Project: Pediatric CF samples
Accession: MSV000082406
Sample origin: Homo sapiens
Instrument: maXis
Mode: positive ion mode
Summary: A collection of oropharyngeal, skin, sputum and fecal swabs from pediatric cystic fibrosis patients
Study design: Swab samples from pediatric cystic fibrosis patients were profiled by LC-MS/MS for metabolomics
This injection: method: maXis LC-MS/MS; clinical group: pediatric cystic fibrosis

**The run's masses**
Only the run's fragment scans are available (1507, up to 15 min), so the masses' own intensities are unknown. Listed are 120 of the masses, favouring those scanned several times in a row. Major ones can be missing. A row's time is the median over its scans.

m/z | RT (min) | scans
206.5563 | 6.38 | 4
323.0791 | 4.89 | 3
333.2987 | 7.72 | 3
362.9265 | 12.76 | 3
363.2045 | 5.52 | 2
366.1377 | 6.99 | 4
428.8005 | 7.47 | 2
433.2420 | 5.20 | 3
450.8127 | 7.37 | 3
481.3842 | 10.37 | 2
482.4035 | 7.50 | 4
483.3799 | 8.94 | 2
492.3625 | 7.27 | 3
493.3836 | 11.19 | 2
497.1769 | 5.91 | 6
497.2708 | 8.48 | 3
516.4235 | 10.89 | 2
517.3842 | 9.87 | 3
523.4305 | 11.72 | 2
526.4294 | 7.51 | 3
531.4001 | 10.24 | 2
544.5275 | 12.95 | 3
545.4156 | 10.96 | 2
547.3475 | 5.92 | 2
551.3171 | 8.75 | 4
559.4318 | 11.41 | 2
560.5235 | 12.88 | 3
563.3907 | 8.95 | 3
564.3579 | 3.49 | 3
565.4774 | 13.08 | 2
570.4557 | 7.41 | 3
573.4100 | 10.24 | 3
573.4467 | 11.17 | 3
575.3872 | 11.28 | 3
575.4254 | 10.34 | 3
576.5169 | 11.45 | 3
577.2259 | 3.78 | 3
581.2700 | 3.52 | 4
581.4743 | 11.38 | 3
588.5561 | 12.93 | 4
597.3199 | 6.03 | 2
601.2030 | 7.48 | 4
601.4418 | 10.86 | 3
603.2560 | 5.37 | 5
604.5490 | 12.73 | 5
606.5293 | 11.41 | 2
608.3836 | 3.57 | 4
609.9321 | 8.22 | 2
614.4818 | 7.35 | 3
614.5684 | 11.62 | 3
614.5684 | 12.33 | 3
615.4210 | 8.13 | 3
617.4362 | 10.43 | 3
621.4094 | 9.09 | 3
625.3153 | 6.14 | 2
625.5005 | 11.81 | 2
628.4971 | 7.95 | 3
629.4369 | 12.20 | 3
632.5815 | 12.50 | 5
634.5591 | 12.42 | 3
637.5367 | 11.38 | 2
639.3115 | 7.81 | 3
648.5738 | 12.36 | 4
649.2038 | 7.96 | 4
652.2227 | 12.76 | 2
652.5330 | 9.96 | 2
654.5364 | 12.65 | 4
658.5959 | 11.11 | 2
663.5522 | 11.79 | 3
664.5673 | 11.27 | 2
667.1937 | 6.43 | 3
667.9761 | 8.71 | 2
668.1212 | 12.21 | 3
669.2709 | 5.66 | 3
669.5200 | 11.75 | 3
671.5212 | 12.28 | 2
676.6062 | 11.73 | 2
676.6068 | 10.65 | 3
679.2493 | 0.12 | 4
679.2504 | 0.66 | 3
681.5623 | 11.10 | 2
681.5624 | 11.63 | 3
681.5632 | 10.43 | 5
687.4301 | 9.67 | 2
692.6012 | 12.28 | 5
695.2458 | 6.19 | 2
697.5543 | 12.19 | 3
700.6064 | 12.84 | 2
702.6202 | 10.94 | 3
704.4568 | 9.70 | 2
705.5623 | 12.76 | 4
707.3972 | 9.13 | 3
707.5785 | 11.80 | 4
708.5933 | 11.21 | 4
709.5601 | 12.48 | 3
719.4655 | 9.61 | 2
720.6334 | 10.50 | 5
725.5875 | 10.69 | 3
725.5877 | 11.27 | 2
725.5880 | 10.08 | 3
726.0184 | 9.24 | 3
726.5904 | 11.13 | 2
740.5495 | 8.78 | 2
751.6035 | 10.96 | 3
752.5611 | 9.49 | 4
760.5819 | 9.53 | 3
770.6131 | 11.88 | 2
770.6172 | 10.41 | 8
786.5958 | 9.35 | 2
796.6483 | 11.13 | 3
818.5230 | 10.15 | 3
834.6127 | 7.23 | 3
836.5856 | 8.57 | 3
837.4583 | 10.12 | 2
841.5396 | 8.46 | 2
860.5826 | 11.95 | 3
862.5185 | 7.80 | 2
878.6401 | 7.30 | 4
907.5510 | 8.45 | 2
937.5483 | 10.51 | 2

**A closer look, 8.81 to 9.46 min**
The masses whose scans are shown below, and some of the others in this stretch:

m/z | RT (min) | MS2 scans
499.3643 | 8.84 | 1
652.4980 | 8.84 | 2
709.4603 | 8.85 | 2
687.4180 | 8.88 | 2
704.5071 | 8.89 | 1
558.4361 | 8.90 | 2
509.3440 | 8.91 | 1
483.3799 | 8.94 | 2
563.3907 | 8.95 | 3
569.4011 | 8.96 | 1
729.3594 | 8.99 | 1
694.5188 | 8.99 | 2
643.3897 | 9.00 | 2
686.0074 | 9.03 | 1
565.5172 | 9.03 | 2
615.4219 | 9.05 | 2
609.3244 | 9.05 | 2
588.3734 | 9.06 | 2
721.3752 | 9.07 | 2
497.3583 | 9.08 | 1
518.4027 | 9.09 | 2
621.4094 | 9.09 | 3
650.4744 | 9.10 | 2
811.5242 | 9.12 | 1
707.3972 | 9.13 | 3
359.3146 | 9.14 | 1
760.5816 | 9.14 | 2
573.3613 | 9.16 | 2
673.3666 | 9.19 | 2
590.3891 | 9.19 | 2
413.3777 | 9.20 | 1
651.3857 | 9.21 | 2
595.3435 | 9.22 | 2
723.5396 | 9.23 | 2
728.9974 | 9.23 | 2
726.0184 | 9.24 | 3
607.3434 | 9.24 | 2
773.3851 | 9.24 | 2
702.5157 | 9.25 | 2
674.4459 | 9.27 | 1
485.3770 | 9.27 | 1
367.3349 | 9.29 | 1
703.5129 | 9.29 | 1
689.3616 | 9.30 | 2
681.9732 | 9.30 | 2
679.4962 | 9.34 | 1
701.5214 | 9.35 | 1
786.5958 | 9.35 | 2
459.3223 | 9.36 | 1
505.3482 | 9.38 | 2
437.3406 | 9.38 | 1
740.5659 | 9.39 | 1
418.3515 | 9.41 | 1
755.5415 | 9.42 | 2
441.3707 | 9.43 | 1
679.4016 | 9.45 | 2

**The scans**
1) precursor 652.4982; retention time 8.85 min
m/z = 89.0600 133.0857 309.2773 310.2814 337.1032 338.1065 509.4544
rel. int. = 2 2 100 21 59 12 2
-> [M+NH4]+ of C34H66O10; a weak lead is CCCCCCCCC=CCCCCCCCC(=O)OCCOCCOCCOCCOCCOCCOCCOCCO or something close to it. Confidence 0.59. Class: Fatty Acyls.
Peaks: 309.2773 = C20H37O2+

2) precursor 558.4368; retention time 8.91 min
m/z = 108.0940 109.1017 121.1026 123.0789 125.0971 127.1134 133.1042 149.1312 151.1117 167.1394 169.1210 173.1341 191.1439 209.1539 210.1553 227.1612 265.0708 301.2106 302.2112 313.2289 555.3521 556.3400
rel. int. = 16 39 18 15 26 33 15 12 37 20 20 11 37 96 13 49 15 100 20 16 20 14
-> Tentative composition C31H60NO7+. This scan alone may not settle the call.

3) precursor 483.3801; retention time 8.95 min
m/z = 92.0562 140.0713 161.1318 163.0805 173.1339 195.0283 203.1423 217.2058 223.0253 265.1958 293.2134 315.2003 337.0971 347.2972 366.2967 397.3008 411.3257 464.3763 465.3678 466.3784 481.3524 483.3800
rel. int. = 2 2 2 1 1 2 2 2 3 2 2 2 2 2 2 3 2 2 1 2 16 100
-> Tentative composition C30H52NaO3+. This scan alone may not settle the call.

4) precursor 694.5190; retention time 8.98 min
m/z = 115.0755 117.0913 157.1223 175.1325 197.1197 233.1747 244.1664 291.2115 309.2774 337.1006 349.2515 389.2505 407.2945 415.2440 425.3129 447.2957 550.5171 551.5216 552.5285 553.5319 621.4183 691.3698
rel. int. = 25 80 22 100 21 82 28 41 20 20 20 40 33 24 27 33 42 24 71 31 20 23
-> By mass alone: 157.1223 C9H17O2+, 117.0913 C6H13O2+, 115.0755 C6H11O2+.

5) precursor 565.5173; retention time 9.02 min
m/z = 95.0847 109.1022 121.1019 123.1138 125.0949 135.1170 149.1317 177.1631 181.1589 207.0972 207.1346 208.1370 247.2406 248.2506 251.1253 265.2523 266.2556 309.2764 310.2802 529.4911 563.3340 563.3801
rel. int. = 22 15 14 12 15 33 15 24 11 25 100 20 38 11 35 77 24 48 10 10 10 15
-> Composition C36H69O4+; not identified further.

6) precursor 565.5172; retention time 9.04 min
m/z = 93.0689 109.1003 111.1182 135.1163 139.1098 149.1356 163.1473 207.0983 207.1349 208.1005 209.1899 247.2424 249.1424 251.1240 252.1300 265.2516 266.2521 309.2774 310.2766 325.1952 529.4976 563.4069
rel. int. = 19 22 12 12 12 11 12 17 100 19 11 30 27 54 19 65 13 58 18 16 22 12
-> Composition C36H69O4+; not identified further. Some main peaks are unassigned, so the spectrum may be mixed.

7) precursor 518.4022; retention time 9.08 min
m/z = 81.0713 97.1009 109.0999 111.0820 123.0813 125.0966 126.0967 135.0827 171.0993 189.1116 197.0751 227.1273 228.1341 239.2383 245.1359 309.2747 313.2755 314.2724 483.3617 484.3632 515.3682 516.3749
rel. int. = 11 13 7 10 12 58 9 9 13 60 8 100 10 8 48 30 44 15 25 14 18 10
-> Tentative composition C28H56NO7+. This scan alone may not settle the call. Confidence 0.84.
Peaks: 484.3632 = C27H50NO6+ | 227.1273 = C12H19O4+ | 189.1116 = C9H17O4+ | 125.0966 = C8H13O+ | 109.0999 = C8H13+ | 97.1009 = C7H13+

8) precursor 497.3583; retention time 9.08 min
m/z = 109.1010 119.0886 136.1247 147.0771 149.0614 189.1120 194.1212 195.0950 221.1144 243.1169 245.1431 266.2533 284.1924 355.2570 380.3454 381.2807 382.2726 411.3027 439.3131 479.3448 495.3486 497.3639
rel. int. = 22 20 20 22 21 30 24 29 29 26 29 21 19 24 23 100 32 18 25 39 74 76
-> By mass alone: 109.1010 C8H13+.

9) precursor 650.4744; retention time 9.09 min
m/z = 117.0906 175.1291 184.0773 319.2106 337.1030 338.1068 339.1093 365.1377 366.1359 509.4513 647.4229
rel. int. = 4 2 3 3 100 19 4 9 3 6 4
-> Tentative composition C34H69NO8P+. This scan alone may not settle the call. Confidence 0.80.
Peaks: 337.1030 = C13H22O8P+

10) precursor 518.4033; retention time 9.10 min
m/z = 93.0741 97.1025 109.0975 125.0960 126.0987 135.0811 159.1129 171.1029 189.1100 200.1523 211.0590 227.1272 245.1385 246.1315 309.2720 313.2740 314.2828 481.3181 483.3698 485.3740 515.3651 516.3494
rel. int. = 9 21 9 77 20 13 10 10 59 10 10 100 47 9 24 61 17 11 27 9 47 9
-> Tentative composition C28H56NO7+. Confidence 0.81.
Peaks: 313.2740 = C19H37O3+ | 245.1385 = C12H21O5+ | 227.1272 = C12H19O4+ | 211.0590 = C10H11O5+ | 125.0960 = C8H13O+

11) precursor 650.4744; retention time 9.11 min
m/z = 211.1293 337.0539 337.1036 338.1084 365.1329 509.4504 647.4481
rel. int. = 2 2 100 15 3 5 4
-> Tentative composition C34H69NO8P+. This scan alone may not settle the call. Confidence 0.80.
Peaks: 337.1036 = C13H22O8P+

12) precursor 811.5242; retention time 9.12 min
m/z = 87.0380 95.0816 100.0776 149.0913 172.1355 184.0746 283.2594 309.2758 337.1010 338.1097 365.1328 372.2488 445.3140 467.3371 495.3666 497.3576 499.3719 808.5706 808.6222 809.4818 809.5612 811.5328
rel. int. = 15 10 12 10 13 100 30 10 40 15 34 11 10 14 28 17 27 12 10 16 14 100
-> By mass alone: 149.0913 C5H13N2O3+.

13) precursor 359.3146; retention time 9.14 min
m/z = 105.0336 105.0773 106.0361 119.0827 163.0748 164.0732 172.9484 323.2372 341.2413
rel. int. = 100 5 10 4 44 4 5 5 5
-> Composition C21H43O4+; not identified further. This scan alone may not settle the call.

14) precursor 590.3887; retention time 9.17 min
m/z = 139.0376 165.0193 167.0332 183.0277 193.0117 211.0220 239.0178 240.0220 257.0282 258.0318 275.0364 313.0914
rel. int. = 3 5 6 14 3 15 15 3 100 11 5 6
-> Tentative composition C30H56NO10+. Confidence 0.69.
Peaks: 313.0914 = C14H17O8+ | 257.0282 = C10H9O8+ | 239.0178 = C10H7O7+ | 211.0220 = C9H7O6+ | 183.0277 = C8H7O5+ | 167.0332 = C8H7O4+

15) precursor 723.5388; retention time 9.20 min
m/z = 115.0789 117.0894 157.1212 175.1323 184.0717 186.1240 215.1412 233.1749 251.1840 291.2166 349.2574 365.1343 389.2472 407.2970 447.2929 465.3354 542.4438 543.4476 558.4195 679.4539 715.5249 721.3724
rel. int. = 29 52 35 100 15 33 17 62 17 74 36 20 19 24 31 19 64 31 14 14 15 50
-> Tentative composition C42H75O9+. Another ion of the same compound would help confirm this. Confidence 0.50.
Peaks: 542.4438 = C39H58O+• | 447.2929 = C23H43O8+ | 407.2970 = C21H43O7+ | 389.2472 = C27H33O2+ | 349.2574 = C18H37O6+ | 291.2166 = C15H31O5+ | 251.1840 = C12H27O5+ | 233.1749 = C12H25O4+ | 175.1323 = C9H19O3+ | 157.1212 = C9H17O2+

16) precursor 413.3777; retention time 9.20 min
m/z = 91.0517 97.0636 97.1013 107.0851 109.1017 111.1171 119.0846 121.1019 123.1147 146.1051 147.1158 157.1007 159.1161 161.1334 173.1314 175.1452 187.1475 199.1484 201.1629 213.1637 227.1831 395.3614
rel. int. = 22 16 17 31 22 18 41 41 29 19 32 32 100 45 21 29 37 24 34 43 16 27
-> Tentative composition C29H49O+. Confidence 0.85. Class: Steroids and steroid derivatives.
Peaks: 213.1637 = C16H21+ | 201.1629 = C15H21+ | 199.1484 = C15H19+ | 187.1475 = C14H19+ | 173.1314 = C13H17+ | 159.1161 = C12H15+ | 157.1007 = C12H13+ | 147.1158 = C11H15+ | 119.0846 = C9H11+ | 111.1171 = C8H15+ | 109.1017 = C8H13+ | 107.0851 = C8H11+ | 97.1013 = C7H13+ | 97.0636 = C6H9O+

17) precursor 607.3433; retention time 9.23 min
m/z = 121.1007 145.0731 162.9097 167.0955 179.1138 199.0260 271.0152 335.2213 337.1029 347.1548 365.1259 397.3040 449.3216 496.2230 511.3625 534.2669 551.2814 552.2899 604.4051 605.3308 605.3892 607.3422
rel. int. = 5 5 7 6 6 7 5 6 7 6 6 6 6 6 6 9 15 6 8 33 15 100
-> Losses from the precursor: C4H8 to 551.2814. By mass alone: 121.1007 C9H13+.

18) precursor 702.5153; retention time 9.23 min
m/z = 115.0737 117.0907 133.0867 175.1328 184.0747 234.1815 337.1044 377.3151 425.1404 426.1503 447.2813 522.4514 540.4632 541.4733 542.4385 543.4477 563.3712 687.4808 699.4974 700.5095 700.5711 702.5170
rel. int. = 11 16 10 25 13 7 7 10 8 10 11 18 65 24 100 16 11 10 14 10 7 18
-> Losses from the precursor: C6H10O5 to 540.4632, C6H12O6 to 522.4514. By mass alone: 117.0907 C6H13O2+.

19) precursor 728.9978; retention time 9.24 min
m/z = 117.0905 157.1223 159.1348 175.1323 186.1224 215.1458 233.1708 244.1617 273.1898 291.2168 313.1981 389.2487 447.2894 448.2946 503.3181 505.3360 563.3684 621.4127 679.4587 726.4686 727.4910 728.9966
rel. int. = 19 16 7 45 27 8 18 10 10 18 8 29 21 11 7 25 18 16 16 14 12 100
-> By mass alone: 157.1223 C9H17O2+.

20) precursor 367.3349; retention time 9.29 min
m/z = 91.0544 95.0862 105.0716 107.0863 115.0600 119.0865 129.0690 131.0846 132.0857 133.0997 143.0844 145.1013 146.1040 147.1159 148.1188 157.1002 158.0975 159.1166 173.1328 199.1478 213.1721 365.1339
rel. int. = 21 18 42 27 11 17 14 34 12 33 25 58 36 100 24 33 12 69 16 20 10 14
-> Composition C27H43+; not identified further. Confidence 0.99.
Peaks: 199.1478 = C15H19+ (C12H24 lost) | 173.1328 = C13H17+ (C14H26 lost) | 159.1166 = C12H15+ | 157.1002 = C12H13+ | 147.1159 = C11H15+ | 145.1013 = C11H13+ | 143.0844 = C11H11+ | 131.0846 = C10H11+ | 129.0690 = C10H9+ | 95.0862 = C7H11+ | 91.0544 = C7H7+
Possible structures (probability): 0.09 7alpha-Hydroxycholesterol, CC(C)CCCC(C)C1CCC2C3C(O)C=C4CC(O)CCC4(C)C3CCC12C as [M+H-2H2O]+ | 0.06 CC(C)CCCC(C)C1CCC2C3C=CC4=CC=CCC4(C)C3CCC12C as [M+H]+ | 0.03 CC(C)=CCCC(C)C1CCC2C3CC=C4C=CCCC4(C)C3CCC12C as [M+H]+ | 0.82 something else

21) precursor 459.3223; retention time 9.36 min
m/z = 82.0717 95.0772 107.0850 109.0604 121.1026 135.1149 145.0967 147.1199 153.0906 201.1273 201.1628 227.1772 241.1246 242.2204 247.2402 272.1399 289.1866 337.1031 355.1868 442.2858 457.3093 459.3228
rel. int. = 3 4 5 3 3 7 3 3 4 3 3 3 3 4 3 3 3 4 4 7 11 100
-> Tentative composition C27H43N2O4+. This scan alone may not settle the call.

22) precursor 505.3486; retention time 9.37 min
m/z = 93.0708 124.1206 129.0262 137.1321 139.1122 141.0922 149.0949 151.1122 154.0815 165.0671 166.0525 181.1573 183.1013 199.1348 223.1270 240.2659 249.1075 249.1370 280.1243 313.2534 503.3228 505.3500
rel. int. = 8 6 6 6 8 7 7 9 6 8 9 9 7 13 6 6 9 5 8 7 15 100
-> Tentative composition C28H50NaO6+. This scan alone may not settle the call.

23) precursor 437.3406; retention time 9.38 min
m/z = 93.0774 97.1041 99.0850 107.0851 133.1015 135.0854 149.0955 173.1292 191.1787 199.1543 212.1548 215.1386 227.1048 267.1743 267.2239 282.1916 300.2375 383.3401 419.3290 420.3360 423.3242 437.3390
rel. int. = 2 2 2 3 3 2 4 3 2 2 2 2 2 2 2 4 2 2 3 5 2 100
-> Tentative composition C30H45O2+.

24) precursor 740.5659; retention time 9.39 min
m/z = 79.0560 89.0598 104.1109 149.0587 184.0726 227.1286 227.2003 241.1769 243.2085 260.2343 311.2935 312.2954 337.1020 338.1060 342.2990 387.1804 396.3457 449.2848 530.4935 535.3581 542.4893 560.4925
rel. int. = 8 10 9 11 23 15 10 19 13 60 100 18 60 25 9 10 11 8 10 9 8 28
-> Tentative composition C42H78NO9+. This scan alone may not settle the call. Confidence 0.76.
Peaks: 560.4925 = C40H64O+• | 530.4935 = C35H64NO2+ | 396.3457 = C24H46NO3+ | 387.1804 = C22H27O6+ | 342.2990 = C20H40NO3+ | 311.2935 = C20H39O2+ | 227.2003 = C14H27O2+ | 149.0587 = C9H9O2+

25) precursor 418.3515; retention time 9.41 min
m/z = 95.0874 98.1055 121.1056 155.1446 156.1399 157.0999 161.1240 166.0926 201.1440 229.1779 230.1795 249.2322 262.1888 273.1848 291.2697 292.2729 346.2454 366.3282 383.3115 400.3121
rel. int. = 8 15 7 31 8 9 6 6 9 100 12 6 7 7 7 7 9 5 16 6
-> Composition C23H48NO5+; not identified further.

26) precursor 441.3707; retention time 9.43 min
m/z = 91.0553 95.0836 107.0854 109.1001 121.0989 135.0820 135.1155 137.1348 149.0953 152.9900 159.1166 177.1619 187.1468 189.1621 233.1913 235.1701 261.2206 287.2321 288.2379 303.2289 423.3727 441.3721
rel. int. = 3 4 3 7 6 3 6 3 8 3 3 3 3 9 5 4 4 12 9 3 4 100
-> Composition C30H49O2+; not identified further.

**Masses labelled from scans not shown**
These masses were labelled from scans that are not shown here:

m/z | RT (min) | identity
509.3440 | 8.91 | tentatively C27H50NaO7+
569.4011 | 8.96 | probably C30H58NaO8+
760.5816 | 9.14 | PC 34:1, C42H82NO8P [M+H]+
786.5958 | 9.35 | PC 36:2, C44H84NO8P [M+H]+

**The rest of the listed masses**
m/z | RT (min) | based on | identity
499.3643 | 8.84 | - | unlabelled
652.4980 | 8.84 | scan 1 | tentatively CCCCCCCCC=CCCCCCCCC(=O)OCCOCCOCCOCCOCCOCCOCCOCCO or an isomer, C34H66O10 [M+NH4]+, usually a lab contaminant
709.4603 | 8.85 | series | likely a PEG-type polymer or detergent, one of a series 44.026 Da apart in neutral mass
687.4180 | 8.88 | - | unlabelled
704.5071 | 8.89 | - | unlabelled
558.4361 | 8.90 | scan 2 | tentatively C31H60NO7+
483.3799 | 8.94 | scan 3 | tentatively C30H52NaO3+
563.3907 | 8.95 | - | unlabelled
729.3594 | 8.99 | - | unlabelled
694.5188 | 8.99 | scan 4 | unlabelled
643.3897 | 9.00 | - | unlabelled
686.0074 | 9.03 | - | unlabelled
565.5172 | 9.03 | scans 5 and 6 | probably C36H69O4+
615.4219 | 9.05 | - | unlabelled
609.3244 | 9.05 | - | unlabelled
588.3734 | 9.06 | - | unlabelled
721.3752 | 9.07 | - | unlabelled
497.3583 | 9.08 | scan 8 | unlabelled
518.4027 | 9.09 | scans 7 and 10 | tentatively C28H56NO7+
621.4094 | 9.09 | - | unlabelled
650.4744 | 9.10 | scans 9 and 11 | tentatively C34H69NO8P+
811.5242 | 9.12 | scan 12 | unlabelled
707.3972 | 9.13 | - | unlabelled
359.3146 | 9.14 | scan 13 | probably C21H43O4+
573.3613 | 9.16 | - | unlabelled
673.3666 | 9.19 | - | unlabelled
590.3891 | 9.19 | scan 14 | tentatively C30H56NO10+
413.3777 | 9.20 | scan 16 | tentatively C29H49O+
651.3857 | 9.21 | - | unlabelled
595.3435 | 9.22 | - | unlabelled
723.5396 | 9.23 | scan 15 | tentatively C42H75O9+
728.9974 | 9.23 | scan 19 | unlabelled
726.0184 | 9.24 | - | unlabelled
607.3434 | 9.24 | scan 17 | unlabelled
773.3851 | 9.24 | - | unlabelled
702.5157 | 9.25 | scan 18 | unlabelled
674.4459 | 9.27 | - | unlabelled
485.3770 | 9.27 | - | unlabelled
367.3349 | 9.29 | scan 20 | C27H43+
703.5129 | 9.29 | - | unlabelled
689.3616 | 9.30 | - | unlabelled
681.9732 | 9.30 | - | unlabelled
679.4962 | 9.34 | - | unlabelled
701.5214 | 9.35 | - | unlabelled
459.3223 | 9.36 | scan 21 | tentatively C27H43N2O4+
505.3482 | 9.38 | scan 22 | tentatively C28H50NaO6+
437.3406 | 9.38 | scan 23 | tentatively C30H45O2+
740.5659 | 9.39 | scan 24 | tentatively C42H78NO9+
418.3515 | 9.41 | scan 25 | probably C23H48NO5+
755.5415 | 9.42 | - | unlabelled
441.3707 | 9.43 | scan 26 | probably C30H49O2+
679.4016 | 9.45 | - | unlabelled